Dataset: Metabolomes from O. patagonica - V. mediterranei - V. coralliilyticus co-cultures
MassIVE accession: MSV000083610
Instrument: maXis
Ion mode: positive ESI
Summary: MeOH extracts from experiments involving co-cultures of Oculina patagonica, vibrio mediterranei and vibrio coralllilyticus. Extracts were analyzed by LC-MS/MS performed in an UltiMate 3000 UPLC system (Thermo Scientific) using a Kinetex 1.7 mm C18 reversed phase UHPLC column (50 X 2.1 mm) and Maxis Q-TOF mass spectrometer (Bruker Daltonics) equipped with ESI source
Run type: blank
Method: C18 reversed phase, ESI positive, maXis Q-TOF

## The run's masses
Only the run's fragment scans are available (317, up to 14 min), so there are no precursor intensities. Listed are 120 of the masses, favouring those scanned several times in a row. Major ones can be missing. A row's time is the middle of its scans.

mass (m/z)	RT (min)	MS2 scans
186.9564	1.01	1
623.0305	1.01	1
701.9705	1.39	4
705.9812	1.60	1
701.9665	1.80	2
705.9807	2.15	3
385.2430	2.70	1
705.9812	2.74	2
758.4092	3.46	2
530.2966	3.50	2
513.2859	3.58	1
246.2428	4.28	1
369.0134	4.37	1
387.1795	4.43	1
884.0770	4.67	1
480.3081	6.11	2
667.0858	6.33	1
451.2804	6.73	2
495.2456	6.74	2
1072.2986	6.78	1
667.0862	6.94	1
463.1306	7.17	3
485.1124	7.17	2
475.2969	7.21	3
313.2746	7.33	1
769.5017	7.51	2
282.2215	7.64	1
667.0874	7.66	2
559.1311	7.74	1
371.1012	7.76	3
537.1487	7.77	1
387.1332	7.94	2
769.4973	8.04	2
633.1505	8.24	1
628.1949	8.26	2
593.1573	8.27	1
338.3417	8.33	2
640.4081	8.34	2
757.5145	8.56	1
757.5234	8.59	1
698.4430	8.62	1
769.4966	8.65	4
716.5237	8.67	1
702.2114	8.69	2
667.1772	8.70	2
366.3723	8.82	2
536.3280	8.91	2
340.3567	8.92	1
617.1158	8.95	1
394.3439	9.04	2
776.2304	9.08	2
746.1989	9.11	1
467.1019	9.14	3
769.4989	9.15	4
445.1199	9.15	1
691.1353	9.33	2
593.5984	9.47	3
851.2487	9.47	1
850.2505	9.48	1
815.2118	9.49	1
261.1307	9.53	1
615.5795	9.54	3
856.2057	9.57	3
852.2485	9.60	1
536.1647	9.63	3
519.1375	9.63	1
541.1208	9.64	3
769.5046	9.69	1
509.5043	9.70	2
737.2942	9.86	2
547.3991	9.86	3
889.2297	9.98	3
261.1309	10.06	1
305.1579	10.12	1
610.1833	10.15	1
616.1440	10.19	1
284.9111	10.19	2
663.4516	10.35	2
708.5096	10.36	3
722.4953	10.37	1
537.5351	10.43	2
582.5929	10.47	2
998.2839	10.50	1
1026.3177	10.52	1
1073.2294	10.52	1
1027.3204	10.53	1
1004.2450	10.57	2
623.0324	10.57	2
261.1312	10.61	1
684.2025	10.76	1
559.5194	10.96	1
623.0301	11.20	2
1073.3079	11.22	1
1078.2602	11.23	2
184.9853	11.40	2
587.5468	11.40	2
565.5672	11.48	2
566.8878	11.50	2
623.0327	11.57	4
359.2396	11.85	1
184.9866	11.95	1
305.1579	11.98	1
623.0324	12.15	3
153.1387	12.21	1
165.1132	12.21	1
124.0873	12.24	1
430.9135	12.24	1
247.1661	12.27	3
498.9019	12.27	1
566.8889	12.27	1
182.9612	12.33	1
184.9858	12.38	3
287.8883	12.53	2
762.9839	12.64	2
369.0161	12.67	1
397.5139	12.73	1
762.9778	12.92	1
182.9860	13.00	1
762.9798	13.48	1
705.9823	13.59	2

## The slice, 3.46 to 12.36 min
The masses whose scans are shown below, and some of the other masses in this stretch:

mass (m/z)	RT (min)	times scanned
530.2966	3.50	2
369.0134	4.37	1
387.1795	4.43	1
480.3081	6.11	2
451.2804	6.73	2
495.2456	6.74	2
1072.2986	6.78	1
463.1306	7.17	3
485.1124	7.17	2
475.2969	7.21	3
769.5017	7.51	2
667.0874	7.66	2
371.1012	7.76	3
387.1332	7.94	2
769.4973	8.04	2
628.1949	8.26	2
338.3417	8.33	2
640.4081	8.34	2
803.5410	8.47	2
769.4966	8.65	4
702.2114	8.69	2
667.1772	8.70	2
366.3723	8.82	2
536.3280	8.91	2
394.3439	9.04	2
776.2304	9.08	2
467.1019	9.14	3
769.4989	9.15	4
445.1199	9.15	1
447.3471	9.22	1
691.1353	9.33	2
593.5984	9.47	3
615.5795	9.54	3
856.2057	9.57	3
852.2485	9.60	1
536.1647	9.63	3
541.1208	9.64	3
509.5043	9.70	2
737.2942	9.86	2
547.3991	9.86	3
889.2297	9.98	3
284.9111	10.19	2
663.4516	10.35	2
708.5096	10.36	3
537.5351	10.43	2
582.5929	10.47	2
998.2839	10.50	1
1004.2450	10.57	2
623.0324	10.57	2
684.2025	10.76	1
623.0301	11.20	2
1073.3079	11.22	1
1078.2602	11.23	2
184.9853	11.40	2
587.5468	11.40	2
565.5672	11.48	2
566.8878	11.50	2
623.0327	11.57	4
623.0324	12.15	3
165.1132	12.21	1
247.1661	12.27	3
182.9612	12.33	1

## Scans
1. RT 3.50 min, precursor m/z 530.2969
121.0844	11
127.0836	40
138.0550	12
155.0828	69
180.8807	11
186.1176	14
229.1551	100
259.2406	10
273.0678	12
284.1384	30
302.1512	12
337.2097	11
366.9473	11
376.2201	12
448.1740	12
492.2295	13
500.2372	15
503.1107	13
Ion formula probably C27H40N5O6+.
Structure candidates for C27H39N5O6 [M+H]+, most likely first:
CCC(C)C(NC(=O)C1CCCN1C(=O)C(Cc1ccccc1)NC(=O)C1CCCN1C(=O)CN)C(=O)O, p=10%
CC=C(NC(=O)C(C)N)C(=O)NC(Cc1ccccc1)C(=O)N1CCCC1C(=O)NC(CC(C)C)C(=O)O (in silico), p=5%
CC(C)CC(NC(=O)C1CCCN1C(=O)C(Cc1ccccc1)NC(=O)C1CCCN1C(=O)CN)C(=O)O, p=4%
not listed, p=81%
Assigned peaks:
376.2201 = C15H30N5O6+ (loss of C12H10)
302.1512 = C16H20N3O3+
284.1384 = C16H18N3O2+
259.2406 = C19H31+
229.1551 = C11H21N2O3+
155.0828 = C7H11N2O2+
138.0550 = C7H8NO2+

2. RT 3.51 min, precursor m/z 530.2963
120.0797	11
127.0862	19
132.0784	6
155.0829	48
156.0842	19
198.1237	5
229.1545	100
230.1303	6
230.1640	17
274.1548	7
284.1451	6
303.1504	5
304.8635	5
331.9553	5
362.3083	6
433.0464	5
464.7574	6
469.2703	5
Ion formula probably C27H40N5O6+.
Structure candidates for C27H39N5O6 [M+H]+, most likely first:
CCC(C)C(NC(=O)C1CCCN1C(=O)C(Cc1ccccc1)NC(=O)C1CCCN1C(=O)CN)C(=O)O, p=20%
CC(C)CC(NC(=O)C1CCCN1C(=O)C(Cc1ccccc1)NC(=O)C1CCCN1C(=O)CN)C(=O)O, p=6%
CC=C(NC(=O)C(C)N)C(=O)NC(Cc1ccccc1)C(=O)N1CCCC1C(=O)NC(CC(C)C)C(=O)O (in silico), p=4%
CCC(C)C(NC(=O)C1CCCN1C(=O)C(Cc1ccccc1)NC(=O)CNC(=O)C1CCCN1)C(=O)O (in silico), p=3%
not listed, p=67%
Assigned peaks:
284.1451 = C21H18N+
274.1548 = C15H20N3O2+
230.1640 = C14H20N3+
229.1545 = C11H21N2O3+
198.1237 = C9H16N3O2+
155.0829 = C7H11N2O2+
127.0862 = C6H11N2O+
120.0797 = C8H10N+

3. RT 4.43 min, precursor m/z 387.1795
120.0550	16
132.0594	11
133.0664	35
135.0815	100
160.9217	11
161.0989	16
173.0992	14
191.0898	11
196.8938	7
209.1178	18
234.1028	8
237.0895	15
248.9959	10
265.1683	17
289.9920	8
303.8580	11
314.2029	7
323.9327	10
C22H27O6+; most likely C22H26O6 as [M+H]+. No structure assigned. Much of the strong signal is not assigned to this ion.

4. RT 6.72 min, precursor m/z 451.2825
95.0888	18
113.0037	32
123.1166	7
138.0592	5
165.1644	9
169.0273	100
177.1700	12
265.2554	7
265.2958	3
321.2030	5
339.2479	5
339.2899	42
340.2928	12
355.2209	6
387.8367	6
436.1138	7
[M+H]+ of C22H43O7P; a weak lead is CCCCCCCCC=CCCCCCCCC(=O)OCC(O)COP(=O)(O)OC or something close to it. Class: Glycerophospholipids. This scan alone may not settle the call.
Assigned peaks:
339.2899 = C21H39O3+ (loss of CH5O4P)
165.1644 = C12H21+
123.1166 = C9H15+

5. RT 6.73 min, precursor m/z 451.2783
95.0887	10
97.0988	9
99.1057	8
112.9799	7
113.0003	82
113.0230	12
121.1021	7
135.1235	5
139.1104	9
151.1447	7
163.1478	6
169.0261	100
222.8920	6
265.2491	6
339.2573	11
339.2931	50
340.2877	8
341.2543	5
C22H44O7P+; most likely C22H43O7P as [M+H]+. No structure assigned. This scan alone may not settle the call.
Structure candidates for C22H43O7P [M+H]+, most likely first:
CCCCCCCCC=CCCCCCCCC(=O)OCC(O)COP(=O)(O)OC, p=44%
CCCCCCCCC=CCCCCCCCC(=O)OC(CO)COP(=O)(O)OC, p=6%
not listed, p=50%
Assigned peaks:
169.0261 = C4H10O5P+
163.1478 = C12H19+
121.1021 = C9H13+
113.0230 = C5H5O3+
113.0003 = CH6O4P+

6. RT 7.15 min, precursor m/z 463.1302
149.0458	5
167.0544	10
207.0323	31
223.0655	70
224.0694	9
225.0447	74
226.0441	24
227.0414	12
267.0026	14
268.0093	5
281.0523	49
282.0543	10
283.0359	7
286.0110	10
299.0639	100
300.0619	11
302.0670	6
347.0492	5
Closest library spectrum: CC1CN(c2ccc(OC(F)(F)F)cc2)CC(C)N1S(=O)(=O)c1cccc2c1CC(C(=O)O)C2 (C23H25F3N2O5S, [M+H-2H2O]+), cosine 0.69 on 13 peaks; too weak to name it.

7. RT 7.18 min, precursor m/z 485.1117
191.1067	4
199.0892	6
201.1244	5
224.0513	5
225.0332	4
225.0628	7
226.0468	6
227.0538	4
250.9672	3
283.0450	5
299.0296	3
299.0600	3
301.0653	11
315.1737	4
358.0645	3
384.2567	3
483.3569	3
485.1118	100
Ion formula probably C23H21F3N2NaO3S+. Another ion of the same compound would help confirm this.

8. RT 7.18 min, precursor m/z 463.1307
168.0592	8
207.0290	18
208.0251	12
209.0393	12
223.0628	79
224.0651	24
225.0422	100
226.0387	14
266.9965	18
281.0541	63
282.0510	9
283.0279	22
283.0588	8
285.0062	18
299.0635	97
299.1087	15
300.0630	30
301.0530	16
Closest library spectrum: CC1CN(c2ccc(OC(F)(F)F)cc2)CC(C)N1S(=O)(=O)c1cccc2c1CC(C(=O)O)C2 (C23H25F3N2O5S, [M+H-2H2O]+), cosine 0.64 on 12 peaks; too weak to name it.

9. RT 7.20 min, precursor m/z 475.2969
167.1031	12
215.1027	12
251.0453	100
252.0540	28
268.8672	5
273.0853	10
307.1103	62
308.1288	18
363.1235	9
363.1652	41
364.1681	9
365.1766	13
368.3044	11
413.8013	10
C28H44O4P+; most likely C28H43O4P as [M+H]+. No structure assigned. Class: Organic phosphoric acids and derivatives. This scan alone may not settle the call.
Assigned peaks:
307.1103 = C16H20O4P+ (loss of C12H24)
251.0453 = C12H12O4P+

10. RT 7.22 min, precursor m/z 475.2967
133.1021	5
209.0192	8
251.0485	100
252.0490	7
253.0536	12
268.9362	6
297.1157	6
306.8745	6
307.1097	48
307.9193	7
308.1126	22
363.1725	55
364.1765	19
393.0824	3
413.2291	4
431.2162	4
C28H44O4P+; most likely C28H43O4P as [M+H]+. No structure assigned.

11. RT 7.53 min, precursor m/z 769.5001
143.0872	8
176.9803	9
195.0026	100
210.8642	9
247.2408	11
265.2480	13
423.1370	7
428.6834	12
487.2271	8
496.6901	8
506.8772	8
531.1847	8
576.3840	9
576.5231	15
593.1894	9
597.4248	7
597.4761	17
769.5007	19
Ion formula probably C40H75NaO10P+.
Assigned peaks:
769.5007 = precursor
195.0026 = C3H9NaO6P+

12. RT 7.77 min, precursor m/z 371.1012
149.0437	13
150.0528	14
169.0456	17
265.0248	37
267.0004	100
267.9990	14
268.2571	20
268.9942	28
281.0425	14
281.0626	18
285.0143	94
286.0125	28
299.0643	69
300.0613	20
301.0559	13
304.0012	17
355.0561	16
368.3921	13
Reads as siloxane background ion. This scan alone may not settle the call.

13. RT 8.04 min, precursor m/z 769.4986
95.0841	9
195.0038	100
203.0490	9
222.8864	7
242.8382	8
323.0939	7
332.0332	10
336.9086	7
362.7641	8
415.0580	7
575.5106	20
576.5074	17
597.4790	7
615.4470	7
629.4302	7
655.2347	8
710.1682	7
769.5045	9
C40H75NaO10P+; most likely C40H75O10P as [M+Na]+. No structure assigned. Class: Glycerophospholipids.
Assigned peaks:
769.5045 = precursor
195.0038 = C3H9NaO6P+

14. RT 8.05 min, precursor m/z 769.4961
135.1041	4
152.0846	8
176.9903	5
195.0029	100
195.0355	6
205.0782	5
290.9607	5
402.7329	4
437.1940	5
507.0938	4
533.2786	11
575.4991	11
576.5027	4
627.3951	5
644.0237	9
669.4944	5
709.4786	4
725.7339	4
C40H75NaO10P+; most likely C40H75O10P as [M+Na]+. No structure assigned. Class: Glycerophospholipids.
Assigned peaks:
709.4786 = C38H71NaO8P+ (loss of C2H4O2)
627.3951 = C32H61NaO8P+ (loss of C8H14O2)
195.0029 = C3H9NaO6P+

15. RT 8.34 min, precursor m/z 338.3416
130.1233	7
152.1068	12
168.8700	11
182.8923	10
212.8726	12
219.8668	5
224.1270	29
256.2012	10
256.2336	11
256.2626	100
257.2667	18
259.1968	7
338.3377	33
The ion is C22H44NO+. This scan alone may not settle the call.

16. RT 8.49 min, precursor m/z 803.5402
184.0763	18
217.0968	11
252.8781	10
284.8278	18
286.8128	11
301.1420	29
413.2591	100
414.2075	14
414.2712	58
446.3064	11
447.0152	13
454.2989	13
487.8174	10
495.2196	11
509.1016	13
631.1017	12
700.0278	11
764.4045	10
Ion formula probably C48H76NaO8+. Much of the strong signal is not assigned to this ion.

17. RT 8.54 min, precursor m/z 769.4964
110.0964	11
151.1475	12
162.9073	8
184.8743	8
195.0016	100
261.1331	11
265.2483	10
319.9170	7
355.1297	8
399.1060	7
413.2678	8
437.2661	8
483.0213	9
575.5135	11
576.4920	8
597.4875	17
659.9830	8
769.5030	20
Ion formula probably C40H75NaO10P+.
Assigned peaks:
769.5030 = precursor
265.2483 = C16H34NaO+
195.0016 = C3H9NaO6P+
151.1475 = C11H19+

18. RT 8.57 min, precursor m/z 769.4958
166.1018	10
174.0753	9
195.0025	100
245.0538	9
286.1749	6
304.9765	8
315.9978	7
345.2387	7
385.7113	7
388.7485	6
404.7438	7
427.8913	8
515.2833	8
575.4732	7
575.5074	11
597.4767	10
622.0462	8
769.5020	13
Ion formula probably C40H75NaO10P+.
Assigned peaks:
769.5020 = precursor
575.5074 = C37H67O4+ (loss of C3H8NaO6P)
345.2387 = C20H34NaO3+
195.0025 = C3H9NaO6P+

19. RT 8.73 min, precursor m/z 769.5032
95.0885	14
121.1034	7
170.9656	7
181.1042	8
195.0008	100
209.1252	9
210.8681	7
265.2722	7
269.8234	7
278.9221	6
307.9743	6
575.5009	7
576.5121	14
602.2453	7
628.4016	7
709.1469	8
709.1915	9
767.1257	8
Ion formula probably C40H75NaO10P+.

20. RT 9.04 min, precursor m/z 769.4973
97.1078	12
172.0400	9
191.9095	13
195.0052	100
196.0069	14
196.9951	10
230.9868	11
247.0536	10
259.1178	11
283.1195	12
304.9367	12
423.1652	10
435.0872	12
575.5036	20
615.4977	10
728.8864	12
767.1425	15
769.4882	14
Ion formula probably C40H75NaO10P+.
Assigned peaks:
283.1195 = C14H19O6+
259.1178 = C12H19O6+
230.9868 = C2H9NaO9P+

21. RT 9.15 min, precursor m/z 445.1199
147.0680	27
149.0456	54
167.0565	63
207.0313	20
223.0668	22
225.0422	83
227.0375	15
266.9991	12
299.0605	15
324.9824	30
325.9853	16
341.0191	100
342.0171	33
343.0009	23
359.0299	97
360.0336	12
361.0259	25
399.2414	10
Reads as siloxane background ion.

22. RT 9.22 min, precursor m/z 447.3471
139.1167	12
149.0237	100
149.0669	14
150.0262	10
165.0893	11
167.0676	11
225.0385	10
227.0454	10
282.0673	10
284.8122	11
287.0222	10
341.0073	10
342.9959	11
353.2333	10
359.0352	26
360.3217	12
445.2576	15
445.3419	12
Ion formula probably C28H47O4+. Much of the strong signal is not assigned to this ion.

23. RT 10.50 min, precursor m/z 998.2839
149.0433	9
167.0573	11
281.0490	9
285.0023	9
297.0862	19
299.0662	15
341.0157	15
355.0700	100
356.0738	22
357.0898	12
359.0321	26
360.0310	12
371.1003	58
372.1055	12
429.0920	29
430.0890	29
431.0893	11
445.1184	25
Reads as siloxane background ion. This scan alone may not settle the call.

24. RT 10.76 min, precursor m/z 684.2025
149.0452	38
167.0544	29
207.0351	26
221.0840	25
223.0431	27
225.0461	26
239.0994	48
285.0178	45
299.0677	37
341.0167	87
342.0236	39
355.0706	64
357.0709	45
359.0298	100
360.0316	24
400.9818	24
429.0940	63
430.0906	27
Reads as siloxane background ion. This scan alone may not settle the call.

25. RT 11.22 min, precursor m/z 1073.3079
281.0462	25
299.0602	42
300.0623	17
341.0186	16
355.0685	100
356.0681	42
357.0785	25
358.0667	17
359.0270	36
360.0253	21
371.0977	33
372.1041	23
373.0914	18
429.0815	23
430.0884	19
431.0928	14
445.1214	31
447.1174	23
Reads as siloxane background ion.

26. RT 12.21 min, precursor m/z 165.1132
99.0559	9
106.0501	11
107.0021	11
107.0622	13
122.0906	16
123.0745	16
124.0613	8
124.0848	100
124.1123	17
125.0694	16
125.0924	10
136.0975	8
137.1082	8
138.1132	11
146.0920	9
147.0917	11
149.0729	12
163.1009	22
Ion formula probably C8H13N4+. This scan alone may not settle the call. Much of the strong signal is not assigned to this ion.

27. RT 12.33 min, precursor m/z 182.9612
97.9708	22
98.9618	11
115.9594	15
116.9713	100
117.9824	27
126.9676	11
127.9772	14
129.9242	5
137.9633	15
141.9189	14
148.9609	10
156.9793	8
Reads as inorganic or metal-containing ion.

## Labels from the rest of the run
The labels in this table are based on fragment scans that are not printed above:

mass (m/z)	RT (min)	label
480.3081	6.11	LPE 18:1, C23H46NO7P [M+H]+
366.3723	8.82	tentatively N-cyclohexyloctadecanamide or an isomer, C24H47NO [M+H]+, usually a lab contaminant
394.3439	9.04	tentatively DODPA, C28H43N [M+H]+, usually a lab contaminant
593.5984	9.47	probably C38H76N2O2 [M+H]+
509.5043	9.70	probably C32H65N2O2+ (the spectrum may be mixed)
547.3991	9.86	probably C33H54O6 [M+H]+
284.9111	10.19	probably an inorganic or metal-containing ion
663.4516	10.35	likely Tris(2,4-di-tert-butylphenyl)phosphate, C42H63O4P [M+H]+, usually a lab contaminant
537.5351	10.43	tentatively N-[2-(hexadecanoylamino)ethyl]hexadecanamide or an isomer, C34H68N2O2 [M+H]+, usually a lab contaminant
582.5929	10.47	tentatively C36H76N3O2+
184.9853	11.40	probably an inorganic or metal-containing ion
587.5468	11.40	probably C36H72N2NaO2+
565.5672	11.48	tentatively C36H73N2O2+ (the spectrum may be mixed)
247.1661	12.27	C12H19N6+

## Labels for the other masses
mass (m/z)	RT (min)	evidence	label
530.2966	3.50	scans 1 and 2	tentatively C27H40N5O6+
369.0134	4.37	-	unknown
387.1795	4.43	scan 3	probably C22H26O6 [M+H]+ (the spectrum may be mixed)
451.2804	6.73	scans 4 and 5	tentatively CCCCCCCCC=CCCCCCCCC(=O)OCC(O)COP(=O)(O)OC or an isomer, C22H43O7P [M+H]+
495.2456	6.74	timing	probably [M+2Na-H]+ of the molecule that gives 451.2804 (tentatively CCCCCCCCC=CCCCCCCCC(=O)OCC(O)COP(=O)(O)OC or an isomer)
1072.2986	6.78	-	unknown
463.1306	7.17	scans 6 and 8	unknown
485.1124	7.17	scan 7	tentatively C23H21F3N2NaO3S+
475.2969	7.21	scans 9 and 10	probably C28H43O4P [M+H]+
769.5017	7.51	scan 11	tentatively C40H75NaO10P+
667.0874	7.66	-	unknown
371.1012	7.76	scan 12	probably a siloxane background ion
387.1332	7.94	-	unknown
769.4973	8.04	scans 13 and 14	probably C40H75O10P [M+Na]+
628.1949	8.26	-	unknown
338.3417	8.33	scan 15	probably C22H44NO+
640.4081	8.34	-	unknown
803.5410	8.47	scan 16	tentatively C48H76NaO8+ (the spectrum may be mixed)
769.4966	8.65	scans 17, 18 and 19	tentatively C40H75NaO10P+
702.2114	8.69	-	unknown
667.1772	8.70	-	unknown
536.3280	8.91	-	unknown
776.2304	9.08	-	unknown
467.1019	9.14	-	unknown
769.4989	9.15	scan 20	tentatively C40H75NaO10P+
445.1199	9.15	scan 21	probably a siloxane background ion
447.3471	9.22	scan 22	tentatively C28H47O4+ (the spectrum may be mixed)
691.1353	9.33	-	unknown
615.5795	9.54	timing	probably [M+Na]+ of the molecule that gives 593.5984 (C38H76N2O2)
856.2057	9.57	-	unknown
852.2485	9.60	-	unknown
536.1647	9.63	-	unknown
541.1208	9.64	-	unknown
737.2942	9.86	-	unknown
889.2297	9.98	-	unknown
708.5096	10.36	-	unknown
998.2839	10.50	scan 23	probably a siloxane background ion
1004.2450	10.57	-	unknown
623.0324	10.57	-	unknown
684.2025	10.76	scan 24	probably a siloxane background ion
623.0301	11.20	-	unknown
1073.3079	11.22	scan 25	probably a siloxane background ion
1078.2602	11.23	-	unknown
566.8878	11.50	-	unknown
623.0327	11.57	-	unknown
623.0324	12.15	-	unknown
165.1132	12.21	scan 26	tentatively C8H13N4+ (the spectrum may be mixed)
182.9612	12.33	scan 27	probably an inorganic or metal-containing ion

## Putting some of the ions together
- At 6.73 min, 2 masses probably come from one molecule, tentatively CCCCCCCCC=CCCCCCCCC(=O)OCC(O)COP(=O)(O)OC or an isomer (C22H43O7P): 451.2804 [M+H]+ and 495.2456 [M+2Na-H]+.
- At 9.47 min, 2 masses probably come from one molecule, C38H76N2O2: 593.5984 [M+H]+ and 615.5795 [M+Na]+.